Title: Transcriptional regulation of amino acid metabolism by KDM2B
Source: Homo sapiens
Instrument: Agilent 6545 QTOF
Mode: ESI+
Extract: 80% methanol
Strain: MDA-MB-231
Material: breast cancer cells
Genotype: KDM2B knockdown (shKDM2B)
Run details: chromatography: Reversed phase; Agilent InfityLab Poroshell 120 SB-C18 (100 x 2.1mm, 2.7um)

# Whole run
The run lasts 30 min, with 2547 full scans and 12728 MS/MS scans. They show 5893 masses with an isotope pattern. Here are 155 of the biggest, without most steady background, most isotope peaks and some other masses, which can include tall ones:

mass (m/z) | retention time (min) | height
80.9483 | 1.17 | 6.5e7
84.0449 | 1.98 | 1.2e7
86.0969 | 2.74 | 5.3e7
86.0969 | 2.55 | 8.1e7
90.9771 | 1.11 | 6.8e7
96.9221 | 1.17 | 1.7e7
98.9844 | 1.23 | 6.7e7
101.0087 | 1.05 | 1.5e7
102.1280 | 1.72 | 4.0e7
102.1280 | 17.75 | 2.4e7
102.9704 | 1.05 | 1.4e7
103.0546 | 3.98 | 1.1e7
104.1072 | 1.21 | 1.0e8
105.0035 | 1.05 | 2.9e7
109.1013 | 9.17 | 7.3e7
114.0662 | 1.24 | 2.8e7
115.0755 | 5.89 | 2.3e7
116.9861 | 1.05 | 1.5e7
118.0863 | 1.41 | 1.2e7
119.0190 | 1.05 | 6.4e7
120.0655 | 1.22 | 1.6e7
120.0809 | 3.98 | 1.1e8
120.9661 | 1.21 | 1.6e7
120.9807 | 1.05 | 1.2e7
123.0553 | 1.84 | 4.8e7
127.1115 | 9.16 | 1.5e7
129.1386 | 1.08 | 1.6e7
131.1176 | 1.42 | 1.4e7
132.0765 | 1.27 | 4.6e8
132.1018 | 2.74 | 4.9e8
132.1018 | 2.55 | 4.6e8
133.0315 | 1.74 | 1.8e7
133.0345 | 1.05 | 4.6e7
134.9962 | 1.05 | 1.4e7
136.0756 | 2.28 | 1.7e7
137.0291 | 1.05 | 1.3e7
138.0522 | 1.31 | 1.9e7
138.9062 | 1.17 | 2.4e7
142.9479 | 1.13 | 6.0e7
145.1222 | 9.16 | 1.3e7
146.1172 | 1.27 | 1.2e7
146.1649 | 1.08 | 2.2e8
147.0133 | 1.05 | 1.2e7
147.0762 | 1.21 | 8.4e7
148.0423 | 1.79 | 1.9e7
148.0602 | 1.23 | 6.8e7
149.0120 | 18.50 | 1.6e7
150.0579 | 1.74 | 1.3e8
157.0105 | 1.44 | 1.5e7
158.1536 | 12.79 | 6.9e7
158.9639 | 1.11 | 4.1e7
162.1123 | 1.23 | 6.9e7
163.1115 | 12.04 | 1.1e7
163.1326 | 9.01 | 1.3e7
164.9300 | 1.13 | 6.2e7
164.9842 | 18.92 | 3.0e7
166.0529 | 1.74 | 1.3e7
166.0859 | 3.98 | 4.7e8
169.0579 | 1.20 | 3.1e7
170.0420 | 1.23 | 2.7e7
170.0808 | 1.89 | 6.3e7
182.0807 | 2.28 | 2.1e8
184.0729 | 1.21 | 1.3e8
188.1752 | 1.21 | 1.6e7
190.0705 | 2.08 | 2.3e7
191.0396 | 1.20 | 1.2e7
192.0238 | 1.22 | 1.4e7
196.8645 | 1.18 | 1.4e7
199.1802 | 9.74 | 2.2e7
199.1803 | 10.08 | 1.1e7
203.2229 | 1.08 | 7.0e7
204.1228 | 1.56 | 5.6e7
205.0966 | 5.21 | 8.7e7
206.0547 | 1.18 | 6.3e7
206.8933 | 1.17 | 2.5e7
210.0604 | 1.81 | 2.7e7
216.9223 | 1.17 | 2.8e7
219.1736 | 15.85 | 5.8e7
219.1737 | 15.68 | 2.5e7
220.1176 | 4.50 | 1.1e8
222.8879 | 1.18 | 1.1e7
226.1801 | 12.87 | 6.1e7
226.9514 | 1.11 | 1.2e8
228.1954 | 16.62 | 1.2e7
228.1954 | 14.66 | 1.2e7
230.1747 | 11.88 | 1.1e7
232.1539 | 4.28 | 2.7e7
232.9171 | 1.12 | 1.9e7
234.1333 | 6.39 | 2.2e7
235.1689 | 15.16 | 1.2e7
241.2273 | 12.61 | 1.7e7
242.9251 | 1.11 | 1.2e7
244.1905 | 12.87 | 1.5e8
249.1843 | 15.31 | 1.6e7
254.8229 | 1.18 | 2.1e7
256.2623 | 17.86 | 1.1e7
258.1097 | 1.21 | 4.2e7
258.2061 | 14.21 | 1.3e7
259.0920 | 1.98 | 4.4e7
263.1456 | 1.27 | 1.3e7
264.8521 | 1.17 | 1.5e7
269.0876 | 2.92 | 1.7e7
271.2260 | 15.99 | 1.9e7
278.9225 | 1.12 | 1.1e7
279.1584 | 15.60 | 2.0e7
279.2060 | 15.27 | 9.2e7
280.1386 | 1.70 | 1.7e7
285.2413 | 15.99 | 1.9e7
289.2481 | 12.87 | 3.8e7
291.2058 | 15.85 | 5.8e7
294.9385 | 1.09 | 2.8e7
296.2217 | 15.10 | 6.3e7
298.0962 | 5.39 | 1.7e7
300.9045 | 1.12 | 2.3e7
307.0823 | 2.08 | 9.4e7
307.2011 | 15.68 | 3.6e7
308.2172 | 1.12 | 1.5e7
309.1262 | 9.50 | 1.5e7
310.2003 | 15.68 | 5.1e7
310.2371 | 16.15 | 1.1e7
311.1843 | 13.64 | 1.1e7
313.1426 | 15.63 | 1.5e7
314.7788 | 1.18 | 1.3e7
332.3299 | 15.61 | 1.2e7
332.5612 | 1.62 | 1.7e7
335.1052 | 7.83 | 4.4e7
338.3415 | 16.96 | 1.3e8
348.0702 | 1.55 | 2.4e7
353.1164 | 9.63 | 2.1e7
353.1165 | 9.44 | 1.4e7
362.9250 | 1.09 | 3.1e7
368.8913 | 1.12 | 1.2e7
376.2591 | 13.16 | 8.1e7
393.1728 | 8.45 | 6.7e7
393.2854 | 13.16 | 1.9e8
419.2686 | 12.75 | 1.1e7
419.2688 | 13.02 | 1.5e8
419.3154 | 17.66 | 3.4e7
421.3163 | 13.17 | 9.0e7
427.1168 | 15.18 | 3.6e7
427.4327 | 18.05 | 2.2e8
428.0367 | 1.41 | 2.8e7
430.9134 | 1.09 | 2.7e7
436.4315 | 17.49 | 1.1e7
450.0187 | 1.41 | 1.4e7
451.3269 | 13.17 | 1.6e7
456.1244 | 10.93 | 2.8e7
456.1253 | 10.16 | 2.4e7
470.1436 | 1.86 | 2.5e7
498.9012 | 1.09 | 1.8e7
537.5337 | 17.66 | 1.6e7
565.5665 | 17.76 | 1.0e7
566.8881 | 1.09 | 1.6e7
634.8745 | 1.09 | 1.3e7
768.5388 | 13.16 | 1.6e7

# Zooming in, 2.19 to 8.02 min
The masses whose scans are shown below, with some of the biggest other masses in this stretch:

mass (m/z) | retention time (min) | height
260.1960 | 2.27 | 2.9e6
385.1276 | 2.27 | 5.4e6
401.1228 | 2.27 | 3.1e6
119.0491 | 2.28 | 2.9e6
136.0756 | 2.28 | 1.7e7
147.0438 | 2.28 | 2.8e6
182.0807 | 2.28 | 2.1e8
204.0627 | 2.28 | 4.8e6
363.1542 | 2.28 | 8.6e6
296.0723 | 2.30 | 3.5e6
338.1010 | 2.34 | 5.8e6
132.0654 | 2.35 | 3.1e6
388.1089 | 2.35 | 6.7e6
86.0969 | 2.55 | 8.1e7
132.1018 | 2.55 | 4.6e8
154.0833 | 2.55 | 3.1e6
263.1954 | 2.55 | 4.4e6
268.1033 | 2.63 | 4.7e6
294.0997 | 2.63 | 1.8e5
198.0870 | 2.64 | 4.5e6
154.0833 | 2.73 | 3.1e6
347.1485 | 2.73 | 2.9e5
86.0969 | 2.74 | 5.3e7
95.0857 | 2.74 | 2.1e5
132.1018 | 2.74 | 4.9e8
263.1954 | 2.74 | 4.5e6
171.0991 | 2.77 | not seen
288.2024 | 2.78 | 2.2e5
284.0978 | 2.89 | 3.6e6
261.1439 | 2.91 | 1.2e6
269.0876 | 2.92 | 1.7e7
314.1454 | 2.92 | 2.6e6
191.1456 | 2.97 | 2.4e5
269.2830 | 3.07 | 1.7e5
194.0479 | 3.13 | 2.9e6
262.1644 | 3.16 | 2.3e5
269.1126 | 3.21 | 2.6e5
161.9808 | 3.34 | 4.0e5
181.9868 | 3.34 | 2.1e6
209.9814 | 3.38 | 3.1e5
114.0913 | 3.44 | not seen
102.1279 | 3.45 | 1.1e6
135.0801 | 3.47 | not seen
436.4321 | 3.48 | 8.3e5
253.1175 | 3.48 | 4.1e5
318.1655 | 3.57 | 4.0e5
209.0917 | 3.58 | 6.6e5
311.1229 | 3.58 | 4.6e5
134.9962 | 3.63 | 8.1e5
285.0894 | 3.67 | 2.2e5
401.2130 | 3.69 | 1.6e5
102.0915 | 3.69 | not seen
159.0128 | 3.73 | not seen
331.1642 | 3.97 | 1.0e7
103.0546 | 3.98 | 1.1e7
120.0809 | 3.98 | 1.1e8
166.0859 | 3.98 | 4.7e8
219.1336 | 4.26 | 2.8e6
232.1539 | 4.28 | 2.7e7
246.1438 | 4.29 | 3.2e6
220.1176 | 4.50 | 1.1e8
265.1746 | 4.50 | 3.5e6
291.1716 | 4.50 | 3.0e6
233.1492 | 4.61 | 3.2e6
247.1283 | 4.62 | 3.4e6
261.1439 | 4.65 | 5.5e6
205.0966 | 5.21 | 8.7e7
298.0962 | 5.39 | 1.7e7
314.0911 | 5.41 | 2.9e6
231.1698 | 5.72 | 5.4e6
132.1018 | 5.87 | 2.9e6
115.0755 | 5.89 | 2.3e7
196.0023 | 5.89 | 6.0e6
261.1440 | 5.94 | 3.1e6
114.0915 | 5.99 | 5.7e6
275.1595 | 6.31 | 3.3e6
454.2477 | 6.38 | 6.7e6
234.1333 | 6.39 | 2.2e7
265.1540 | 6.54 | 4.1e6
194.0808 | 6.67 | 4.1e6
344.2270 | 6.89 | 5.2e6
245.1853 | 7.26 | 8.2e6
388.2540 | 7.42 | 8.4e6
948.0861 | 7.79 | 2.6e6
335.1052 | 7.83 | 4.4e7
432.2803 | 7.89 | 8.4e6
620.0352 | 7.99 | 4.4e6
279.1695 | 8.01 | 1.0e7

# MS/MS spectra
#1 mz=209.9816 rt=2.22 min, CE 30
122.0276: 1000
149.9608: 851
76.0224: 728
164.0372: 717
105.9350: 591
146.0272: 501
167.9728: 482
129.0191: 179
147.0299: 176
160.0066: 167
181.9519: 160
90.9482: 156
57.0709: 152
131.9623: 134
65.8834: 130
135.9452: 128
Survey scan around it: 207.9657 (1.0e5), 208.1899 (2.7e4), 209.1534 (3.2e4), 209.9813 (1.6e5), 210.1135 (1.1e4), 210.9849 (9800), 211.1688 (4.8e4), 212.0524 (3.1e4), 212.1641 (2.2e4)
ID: Likely inorganic or metal-containing ion. This scan alone may not settle the call. Estimated probability 0.78.

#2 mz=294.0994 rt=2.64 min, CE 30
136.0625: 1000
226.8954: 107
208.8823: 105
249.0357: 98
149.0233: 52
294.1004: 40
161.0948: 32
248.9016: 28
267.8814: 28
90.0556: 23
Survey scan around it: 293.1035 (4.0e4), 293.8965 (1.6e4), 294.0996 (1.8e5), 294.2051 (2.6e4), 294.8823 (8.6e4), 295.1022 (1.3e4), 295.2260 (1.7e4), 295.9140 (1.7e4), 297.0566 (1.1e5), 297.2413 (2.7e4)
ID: Best ion formula, uncertain: C11H18NO8+. What was isolated is the M+2 isotope of that ion.

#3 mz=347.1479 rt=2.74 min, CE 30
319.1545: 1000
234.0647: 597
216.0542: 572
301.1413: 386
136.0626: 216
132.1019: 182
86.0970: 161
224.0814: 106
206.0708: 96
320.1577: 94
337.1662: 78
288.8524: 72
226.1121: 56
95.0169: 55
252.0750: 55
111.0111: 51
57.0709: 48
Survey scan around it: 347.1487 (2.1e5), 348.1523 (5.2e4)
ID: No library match. No confident formula. Mass differences fit CO to 319.1545. Low-mass fragments fit 136.0626 C5H6N5+, 132.1019 C6H14NO2+, 86.0970 C5H12N+. Commonly read as 136.0626 (protonated adenine), 86.0970 (leucine or isoleucine immonium), though other structures fit.

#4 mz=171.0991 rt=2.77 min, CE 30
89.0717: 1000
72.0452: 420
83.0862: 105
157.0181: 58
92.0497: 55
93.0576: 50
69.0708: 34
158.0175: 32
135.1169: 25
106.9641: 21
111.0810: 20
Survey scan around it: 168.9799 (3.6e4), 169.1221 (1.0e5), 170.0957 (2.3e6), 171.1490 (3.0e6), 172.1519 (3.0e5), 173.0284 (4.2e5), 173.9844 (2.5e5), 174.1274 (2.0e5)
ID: Ion formula C12H12N+; adduct and structure open. What was isolated is the M+1 isotope of that ion.

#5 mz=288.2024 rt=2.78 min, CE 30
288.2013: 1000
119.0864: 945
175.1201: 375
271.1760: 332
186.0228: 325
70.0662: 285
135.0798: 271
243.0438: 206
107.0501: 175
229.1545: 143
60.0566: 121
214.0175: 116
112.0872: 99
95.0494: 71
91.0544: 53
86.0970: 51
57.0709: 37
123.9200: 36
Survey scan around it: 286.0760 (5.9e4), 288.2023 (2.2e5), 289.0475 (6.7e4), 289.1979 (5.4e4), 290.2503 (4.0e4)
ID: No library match. No confident formula. Low-mass fragments fit 112.0872 C5H10N3+, 86.0970 C5H12N+.

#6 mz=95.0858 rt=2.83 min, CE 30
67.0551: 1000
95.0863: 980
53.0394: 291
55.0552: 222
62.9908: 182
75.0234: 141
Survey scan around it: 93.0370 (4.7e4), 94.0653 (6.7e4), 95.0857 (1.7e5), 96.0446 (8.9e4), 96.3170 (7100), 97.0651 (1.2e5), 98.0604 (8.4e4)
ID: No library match. No confident formula. Mass differences fit C2H4 to 67.0551, C3H6 to 53.0394.

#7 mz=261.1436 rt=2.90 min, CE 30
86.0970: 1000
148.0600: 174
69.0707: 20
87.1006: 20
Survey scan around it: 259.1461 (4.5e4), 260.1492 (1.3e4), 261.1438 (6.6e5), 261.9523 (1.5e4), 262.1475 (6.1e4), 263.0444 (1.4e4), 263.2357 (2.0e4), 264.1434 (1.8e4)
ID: Peaks explained: 148.0600 C5H10NO4+, 86.0970 C5H12N+. Tentatively 2-[[(2S)-2-aminohexanoyl]amino]pentanedioic acid, CCCCC(N)C(=O)NC(CCC(=O)O)C(=O)O or a related isomer (C11H20N2O5, [M+H]+). Estimated probability 0.53. Likely class: Carboxylic acids and derivatives.

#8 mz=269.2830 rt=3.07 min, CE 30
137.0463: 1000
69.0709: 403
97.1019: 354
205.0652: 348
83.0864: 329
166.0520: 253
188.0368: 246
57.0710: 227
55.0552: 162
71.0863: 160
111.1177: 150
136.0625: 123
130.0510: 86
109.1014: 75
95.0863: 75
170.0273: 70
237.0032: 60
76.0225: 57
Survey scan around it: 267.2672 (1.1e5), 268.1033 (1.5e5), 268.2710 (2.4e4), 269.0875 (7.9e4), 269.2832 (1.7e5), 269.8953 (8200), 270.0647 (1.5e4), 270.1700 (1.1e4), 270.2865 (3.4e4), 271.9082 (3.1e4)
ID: Best ion formula, uncertain: C18H37O+. Some main peaks are unassigned, so the spectrum may be mixed.

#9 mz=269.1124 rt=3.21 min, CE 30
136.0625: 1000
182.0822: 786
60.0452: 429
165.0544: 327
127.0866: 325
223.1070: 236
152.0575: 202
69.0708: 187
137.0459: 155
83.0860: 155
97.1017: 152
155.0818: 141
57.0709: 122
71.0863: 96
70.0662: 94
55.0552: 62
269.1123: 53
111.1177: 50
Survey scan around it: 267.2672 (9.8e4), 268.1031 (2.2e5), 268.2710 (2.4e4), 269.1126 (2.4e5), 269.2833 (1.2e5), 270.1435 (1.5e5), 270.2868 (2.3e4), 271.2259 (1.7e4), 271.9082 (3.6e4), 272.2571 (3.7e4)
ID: Best ion formula, uncertain: C12H17N2O5+. Estimated probability 0.51.

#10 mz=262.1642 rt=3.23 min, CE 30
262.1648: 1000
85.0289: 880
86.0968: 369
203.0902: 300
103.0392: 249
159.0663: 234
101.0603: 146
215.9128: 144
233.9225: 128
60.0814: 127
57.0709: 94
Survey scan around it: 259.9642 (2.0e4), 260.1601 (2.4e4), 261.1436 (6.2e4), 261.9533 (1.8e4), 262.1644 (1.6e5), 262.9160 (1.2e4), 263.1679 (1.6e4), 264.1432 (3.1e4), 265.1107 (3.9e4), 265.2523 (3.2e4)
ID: acylcarnitine; CAR 5:0;O; C12H23NO5; [M+H]+.

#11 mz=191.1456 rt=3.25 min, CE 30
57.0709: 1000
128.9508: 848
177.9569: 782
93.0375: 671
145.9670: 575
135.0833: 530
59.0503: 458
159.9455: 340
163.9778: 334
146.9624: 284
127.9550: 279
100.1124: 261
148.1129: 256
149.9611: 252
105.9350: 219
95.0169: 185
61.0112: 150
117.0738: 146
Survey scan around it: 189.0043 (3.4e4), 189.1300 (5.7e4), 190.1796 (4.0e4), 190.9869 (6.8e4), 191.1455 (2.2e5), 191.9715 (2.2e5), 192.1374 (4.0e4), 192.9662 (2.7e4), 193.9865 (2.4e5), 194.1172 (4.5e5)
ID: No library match. No confident formula. Mass differences fit C4H8 to 135.0833.

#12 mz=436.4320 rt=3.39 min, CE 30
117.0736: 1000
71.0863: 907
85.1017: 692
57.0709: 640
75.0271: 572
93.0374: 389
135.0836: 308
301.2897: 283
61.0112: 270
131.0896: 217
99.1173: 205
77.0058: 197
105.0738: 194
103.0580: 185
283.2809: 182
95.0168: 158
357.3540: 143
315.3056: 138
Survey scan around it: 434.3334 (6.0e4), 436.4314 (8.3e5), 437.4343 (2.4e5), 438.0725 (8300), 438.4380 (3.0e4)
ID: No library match. No confident formula. Low-mass fragments fit 99.1173 C7H15+, 85.1017 C6H13+, 71.0863 C5H11+.

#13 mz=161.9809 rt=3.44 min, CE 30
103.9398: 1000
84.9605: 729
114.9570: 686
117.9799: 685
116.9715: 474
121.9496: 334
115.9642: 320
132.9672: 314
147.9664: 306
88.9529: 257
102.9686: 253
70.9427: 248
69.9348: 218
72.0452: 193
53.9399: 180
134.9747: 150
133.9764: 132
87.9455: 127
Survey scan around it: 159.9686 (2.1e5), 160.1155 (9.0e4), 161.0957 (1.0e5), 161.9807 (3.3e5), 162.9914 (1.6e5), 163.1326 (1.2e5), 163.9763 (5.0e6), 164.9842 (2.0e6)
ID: Likely inorganic or metal-containing ion. Estimated probability 0.80.

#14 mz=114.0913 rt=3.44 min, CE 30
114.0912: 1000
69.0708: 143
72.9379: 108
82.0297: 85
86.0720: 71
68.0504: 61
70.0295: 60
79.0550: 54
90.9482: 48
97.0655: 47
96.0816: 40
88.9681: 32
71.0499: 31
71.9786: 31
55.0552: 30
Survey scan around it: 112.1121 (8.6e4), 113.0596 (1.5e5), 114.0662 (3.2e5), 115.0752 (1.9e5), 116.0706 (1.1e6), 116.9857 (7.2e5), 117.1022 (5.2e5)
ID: Likely Caprolactam, OC1=NCCCCC1 (C6H11NO, [M+H]+). Estimated probability 0.75.
Ranked candidates for C6H11NO [M+H]+:
- Caprolactam, OC1=NCCCCC1: 0.75
- none of these: 0.25

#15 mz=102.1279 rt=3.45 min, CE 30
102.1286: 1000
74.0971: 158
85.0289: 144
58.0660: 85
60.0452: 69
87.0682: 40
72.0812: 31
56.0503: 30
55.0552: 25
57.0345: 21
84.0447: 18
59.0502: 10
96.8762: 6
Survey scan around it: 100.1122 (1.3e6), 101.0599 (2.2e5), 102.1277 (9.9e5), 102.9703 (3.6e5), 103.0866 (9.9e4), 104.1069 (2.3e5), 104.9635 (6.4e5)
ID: Peaks explained: 74.0971 C4H12N+, 72.0812 C4H10N+, 58.0660 C3H8N+, 55.0552 C4H7+. Ion C6H16N+, likely [M+H]+ of C6H15N; structure open.

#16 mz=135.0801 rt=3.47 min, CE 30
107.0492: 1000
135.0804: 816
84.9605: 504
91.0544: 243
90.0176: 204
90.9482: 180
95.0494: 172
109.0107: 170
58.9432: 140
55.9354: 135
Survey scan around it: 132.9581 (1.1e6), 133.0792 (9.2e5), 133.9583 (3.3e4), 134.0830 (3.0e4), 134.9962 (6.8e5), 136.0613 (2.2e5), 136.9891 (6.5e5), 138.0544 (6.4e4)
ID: Ion formula C9H11O+; adduct and structure open. Estimated probability 1.00.

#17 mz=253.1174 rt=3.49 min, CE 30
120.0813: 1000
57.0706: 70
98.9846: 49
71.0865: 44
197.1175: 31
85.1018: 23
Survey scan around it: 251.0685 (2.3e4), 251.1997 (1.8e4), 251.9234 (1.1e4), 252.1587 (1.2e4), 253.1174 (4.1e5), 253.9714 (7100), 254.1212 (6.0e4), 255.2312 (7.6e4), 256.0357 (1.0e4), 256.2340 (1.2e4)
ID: Assigned ions: 120.0813 C8H10N+, 71.0865 C5H11+, 57.0706 C4H9+. Best ion formula, uncertain: C12H17N2O4+. Estimated probability 0.53.
Ranked candidates for C12H16N2O4 [M+H]+:
- H-Phe-Ser-OH, NC(Cc1ccccc1)C(=O)NC(CO)C(=O)O: 0.13
- none of these: 0.87

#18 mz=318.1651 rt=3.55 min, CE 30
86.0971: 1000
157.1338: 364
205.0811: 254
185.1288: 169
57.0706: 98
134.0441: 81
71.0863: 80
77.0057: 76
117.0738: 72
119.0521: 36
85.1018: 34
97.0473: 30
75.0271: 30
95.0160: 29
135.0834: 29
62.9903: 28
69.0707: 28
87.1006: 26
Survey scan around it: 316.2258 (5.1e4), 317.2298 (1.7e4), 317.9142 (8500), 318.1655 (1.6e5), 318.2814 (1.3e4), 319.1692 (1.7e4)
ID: Ion C13H24N3O6+, likely [M+H]+ of C13H23N3O6; structure open. Estimated probability 0.77.
Ranked candidates for C13H23N3O6 [M+H]+:
- Ile-Ala-Asp, CCC(C)C(N)C(=O)NC(C)C(=O)NC(CC(=O)O)C(=O)O: 0.17
- Leu-Ala-Asp, CC(C)CC(N)C(=O)NC(C)C(=O)NC(CC(=O)O)C(=O)O: 0.16
- Ile-Asp-Ala, CCC(C)C(N)C(=O)NC(CC(=O)O)C(=O)NC(C)C(=O)O: 0.09
- Ala-Ile-Asp, CCC(C)C(NC(=O)C(C)N)C(=O)NC(CC(=O)O)C(=O)O: 0.08
- Leu-Asp-Ala, CC(C)CC(N)C(=O)NC(CC(=O)O)C(=O)NC(C)C(=O)O: 0.04
- none of these: 0.46

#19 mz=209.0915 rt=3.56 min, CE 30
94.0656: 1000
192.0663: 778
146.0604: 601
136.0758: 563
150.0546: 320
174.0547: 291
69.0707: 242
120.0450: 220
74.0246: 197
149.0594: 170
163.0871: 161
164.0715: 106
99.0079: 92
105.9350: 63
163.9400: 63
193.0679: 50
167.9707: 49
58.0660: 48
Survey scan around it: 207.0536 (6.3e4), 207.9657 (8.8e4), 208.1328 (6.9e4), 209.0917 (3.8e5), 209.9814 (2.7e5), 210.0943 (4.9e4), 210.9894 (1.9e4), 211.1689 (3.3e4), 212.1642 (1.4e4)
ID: Fragment formulas: 192.0663 C10H10NO3+, 174.0547 C10H8NO2+, 150.0546 C8H8NO2+, 146.0604 C9H8NO+, 136.0758 C8H10NO+, 94.0656 C6H8N+. Level 2: Kynurenine | C10H12N2O3 | [M+H]+ | OC(=O)C(N)CC(=O)c1ccccc1N Stereochemistry is not determined.

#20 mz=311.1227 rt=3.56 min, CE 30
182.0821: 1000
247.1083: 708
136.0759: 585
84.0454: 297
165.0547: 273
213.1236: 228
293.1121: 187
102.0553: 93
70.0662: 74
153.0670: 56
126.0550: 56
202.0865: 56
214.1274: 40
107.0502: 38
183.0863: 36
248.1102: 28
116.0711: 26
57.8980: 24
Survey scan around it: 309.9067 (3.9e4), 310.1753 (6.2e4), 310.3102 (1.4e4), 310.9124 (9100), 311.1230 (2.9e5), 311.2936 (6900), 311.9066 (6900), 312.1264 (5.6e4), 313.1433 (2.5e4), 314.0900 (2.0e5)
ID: Characteristic ions: 136.0759 tyrosine immonium. Neutral formula C14H18N2O6 ([M+H]+); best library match alpha-Glutamyl-Tyrosine, SMILES NC(CCC(=O)O)C(O)=NC(Cc1ccc(O)cc1)C(=O)O.

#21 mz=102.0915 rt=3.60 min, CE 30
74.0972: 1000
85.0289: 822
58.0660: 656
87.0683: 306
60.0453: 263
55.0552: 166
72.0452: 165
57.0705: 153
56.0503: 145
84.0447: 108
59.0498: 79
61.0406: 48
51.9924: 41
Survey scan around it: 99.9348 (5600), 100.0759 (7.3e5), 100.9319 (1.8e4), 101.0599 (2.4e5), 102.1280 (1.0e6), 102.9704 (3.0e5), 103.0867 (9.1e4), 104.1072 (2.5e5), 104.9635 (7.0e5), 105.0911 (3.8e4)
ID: Ion formula C5H12NO+; adduct and structure open. Estimated probability 0.93.

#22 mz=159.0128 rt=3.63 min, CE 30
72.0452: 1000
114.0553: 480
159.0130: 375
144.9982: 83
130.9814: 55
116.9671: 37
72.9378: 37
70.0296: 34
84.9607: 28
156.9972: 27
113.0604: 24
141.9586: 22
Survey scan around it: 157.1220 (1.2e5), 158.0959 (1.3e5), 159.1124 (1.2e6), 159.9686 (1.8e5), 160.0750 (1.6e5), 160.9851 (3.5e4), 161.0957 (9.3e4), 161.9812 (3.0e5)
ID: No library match. No confident formula.

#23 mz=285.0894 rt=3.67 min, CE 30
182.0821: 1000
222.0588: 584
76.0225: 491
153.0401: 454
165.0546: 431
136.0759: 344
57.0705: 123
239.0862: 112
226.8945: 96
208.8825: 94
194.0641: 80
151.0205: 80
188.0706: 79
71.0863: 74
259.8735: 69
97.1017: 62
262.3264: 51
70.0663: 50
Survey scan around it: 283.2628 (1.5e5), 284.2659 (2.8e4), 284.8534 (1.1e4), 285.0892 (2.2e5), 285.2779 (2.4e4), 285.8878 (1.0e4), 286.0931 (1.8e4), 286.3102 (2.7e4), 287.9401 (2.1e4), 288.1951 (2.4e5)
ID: Peaks explained: 222.0588 C11H12NO2S+, 182.0821 C9H12NO3+, 165.0546 C9H9O3+, 136.0759 C8H10NO+, 76.0225 C2H6NS+, 57.0705 C4H9+. Tentatively cysteyltyrosine, NC(CS)C(=O)NC(Cc1ccc(O)cc1)C(=O)O or a related isomer (C12H16N2O4S, [M+H]+). Estimated probability 0.66. Likely class: Carboxylic acids and derivatives.

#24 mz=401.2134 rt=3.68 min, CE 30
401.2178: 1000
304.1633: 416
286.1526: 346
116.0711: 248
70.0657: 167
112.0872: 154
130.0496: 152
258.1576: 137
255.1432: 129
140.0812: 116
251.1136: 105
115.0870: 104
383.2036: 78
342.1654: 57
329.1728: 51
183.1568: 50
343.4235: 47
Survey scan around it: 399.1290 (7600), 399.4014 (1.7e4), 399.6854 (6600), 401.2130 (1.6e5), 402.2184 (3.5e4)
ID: Ion C16H29N6O6+, likely [M+H]+ of C16H28N6O6; structure open. Estimated probability 0.98. Likely class: Polypeptides.

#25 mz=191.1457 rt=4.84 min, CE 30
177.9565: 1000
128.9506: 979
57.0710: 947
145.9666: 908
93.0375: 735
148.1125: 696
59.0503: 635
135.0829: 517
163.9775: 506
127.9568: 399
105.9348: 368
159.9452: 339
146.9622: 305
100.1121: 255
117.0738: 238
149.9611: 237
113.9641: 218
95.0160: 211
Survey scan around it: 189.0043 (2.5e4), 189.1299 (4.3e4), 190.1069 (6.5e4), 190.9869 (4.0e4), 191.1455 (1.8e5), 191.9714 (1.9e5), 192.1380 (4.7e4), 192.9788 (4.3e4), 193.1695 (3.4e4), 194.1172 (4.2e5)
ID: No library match. No confident formula. Mass differences fit C4H8 to 135.0829.

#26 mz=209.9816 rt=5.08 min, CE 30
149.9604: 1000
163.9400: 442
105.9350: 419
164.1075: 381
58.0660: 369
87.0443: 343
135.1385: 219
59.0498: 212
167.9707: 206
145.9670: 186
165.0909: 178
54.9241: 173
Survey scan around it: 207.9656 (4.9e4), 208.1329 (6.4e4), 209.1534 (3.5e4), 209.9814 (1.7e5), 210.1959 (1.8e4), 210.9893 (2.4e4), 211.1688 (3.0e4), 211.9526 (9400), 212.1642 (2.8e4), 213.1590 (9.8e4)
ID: Likely inorganic or metal-containing ion. Estimated probability 0.80.

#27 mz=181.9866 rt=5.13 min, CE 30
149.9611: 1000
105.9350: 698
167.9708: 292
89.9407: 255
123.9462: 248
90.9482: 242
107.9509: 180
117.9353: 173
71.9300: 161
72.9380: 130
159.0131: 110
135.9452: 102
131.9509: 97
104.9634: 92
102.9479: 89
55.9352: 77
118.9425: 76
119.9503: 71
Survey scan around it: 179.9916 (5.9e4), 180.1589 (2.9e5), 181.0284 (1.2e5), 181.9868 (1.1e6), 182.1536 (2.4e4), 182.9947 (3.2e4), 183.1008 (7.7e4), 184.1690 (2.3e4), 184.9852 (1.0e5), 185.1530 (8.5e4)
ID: Likely inorganic or metal-containing ion. Estimated probability 0.80.

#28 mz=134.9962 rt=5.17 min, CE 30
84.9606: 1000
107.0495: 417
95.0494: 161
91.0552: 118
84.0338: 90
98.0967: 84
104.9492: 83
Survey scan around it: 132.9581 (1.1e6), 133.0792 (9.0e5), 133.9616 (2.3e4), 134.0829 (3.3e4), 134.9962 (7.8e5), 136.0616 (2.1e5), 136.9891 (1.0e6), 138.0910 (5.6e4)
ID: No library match. No confident formula.

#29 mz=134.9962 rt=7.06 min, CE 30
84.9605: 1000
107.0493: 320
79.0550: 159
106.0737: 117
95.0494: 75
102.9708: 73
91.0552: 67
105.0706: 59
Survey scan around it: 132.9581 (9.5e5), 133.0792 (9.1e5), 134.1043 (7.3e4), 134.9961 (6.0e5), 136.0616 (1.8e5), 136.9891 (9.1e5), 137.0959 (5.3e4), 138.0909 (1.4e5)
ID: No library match. No confident formula.

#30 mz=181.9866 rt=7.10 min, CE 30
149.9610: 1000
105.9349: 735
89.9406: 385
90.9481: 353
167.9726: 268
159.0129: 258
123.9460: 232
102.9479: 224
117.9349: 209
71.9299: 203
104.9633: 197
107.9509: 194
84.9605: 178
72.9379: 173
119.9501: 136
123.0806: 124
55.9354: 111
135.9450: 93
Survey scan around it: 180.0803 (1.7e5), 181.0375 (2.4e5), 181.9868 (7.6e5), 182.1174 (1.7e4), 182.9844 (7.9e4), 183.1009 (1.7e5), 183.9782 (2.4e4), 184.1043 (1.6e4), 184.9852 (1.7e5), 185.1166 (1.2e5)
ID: Likely inorganic or metal-containing ion. Estimated probability 0.80.

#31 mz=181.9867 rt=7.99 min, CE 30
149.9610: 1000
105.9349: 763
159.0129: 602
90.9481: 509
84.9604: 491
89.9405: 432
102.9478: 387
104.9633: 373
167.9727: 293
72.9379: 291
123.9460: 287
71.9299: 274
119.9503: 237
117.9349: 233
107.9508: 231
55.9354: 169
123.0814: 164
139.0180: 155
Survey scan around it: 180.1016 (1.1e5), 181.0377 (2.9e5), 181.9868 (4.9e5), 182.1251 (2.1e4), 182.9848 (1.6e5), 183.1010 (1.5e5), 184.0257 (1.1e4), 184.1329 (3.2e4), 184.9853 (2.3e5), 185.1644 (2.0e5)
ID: Likely inorganic or metal-containing ion. Estimated probability 0.80.

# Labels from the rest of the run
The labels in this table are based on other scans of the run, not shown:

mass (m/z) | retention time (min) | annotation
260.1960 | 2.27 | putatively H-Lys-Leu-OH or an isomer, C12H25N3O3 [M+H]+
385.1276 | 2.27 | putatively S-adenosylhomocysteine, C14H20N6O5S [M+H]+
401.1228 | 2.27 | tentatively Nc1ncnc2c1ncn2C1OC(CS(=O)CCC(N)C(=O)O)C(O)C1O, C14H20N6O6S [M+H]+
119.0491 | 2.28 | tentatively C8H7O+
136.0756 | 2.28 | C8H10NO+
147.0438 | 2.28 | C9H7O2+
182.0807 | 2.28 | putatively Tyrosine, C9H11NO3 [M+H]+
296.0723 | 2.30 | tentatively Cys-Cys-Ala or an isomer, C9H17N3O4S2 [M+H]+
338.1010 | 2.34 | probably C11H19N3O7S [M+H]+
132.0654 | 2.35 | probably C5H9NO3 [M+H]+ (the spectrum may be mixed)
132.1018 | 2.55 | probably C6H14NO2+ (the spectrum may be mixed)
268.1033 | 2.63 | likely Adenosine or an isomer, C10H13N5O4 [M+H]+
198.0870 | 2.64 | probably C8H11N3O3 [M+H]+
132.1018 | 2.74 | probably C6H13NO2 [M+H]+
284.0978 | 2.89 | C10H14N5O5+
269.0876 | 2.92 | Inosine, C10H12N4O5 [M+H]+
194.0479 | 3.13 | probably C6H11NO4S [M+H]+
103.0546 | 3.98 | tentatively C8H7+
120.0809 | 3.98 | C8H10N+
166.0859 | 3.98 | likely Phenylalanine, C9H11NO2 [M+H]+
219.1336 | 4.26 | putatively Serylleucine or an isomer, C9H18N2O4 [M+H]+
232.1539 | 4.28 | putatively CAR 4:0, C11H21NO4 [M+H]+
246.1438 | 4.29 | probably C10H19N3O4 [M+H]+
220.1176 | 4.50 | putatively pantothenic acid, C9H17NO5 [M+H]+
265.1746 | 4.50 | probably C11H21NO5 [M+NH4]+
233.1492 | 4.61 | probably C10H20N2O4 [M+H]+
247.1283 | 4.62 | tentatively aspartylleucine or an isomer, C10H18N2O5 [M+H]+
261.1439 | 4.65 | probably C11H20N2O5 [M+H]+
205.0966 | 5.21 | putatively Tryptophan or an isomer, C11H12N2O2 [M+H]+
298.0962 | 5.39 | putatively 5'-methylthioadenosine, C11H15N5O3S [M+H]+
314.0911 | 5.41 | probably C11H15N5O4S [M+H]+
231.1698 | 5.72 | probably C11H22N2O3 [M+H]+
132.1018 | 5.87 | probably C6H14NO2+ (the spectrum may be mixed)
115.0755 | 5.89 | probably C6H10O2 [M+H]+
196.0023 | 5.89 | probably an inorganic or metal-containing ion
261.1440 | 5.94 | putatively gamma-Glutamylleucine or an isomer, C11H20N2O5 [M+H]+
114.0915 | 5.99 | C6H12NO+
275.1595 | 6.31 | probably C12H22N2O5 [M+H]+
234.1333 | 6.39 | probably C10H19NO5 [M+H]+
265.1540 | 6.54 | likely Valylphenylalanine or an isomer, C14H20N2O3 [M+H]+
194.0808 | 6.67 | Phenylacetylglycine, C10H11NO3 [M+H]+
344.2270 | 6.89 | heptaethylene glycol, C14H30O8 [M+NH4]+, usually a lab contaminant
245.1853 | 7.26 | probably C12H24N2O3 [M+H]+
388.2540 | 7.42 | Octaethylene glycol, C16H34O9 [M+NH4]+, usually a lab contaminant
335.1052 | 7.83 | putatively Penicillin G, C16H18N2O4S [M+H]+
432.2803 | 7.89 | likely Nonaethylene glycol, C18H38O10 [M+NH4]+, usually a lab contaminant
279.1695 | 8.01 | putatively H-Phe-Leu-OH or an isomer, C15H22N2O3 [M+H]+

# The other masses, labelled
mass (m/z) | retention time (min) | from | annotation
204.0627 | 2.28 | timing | probably [M+Na]+ of the molecule that gives 182.0807 (putatively Tyrosine)
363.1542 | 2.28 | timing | probably [2M+H]+ of the molecule that gives 182.0807 (putatively Tyrosine)
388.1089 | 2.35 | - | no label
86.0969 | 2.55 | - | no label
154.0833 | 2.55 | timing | probably [M+Na]+ of the molecule that gives 132.1018 (C6H13NO2)
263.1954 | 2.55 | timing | probably [2M+H]+ of the molecule that gives 132.1018 (C6H13NO2)
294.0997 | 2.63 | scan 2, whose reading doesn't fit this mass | no label
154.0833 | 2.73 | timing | probably [M+Na]+ of the molecule that gives 132.1018 (C6H13NO2)
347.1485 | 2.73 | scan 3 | no label
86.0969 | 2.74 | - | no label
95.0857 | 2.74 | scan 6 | no label
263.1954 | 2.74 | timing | probably [2M+H]+ of the molecule that gives 132.1018 (C6H13NO2)
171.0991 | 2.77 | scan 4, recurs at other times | perhaps an isotope peak of C12H12N+ (not in the survey scan, so doubtful) (perhaps background, or a peak's tail)
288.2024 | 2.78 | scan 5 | no label
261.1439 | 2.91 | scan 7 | tentatively 2-[[(2S)-2-aminohexanoyl]amino]pentanedioic acid or an isomer, C11H20N2O5 [M+H]+
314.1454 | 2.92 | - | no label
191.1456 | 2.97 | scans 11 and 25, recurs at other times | no label (perhaps background, or a peak's tail)
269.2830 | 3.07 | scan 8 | tentatively C18H37O+ (the spectrum may be mixed)
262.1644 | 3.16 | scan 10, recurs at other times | CAR 5:0;O, C12H23NO5 [M+H]+ (perhaps background, or a peak's tail)
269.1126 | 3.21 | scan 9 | tentatively C12H17N2O5+
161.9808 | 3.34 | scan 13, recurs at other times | probably an inorganic or metal-containing ion (perhaps background, or a peak's tail)
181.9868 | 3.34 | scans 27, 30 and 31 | probably an inorganic or metal-containing ion
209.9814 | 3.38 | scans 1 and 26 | probably an inorganic or metal-containing ion
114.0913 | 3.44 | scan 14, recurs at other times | likely Caprolactam, C6H11NO [M+H]+, usually a lab contaminant (not in the survey scan, so doubtful) (perhaps background, or a peak's tail)
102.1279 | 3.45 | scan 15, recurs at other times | probably C6H15N [M+H]+ (perhaps background, or a peak's tail)
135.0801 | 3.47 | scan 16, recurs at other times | C9H11O+ (not in the survey scan, so doubtful) (perhaps background, or a peak's tail)
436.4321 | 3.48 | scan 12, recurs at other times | no label (perhaps background, or a peak's tail)
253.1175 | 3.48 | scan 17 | tentatively C12H17N2O4+
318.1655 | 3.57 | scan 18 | probably C13H23N3O6 [M+H]+
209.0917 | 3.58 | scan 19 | putatively Kynurenine, C10H12N2O3 [M+H]+
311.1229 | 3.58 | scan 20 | putatively alpha-Glutamyl-Tyrosine, C14H18N2O6 [M+H]+
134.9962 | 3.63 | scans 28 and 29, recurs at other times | no label (perhaps background, or a peak's tail)
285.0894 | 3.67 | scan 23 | tentatively cysteyltyrosine or an isomer, C12H16N2O4S [M+H]+
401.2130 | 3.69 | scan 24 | probably C16H28N6O6 [M+H]+
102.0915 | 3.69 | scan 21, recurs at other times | C5H12NO+ (not in the survey scan, so doubtful) (perhaps background, or a peak's tail)
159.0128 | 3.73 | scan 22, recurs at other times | no label (perhaps background, or a peak's tail)
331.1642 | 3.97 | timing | probably [2M+H]+ of the molecule that gives 166.0859 (likely Phenylalanine)
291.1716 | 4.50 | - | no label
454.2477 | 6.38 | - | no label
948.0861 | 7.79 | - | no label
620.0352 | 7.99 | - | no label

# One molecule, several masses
- At 2.28 min, 3 masses probably come from one molecule, putatively Tyrosine (C9H11NO3): 182.0807 [M+H]+, 204.0627 [M+Na]+ and 363.1542 [2M+H]+.
- At 2.55 min, 3 masses probably come from one molecule, C6H13NO2: 132.1018 [M+H]+, 154.0833 [M+Na]+ and 263.1954 [2M+H]+.
- At 2.74 min, 3 masses probably come from one molecule, C6H13NO2: 132.1018 [M+H]+, 154.0833 [M+Na]+ and 263.1954 [2M+H]+.
- At 3.98 min, 2 masses probably come from one molecule, likely Phenylalanine (C9H11NO2): 166.0859 [M+H]+ and 331.1642 [2M+H]+.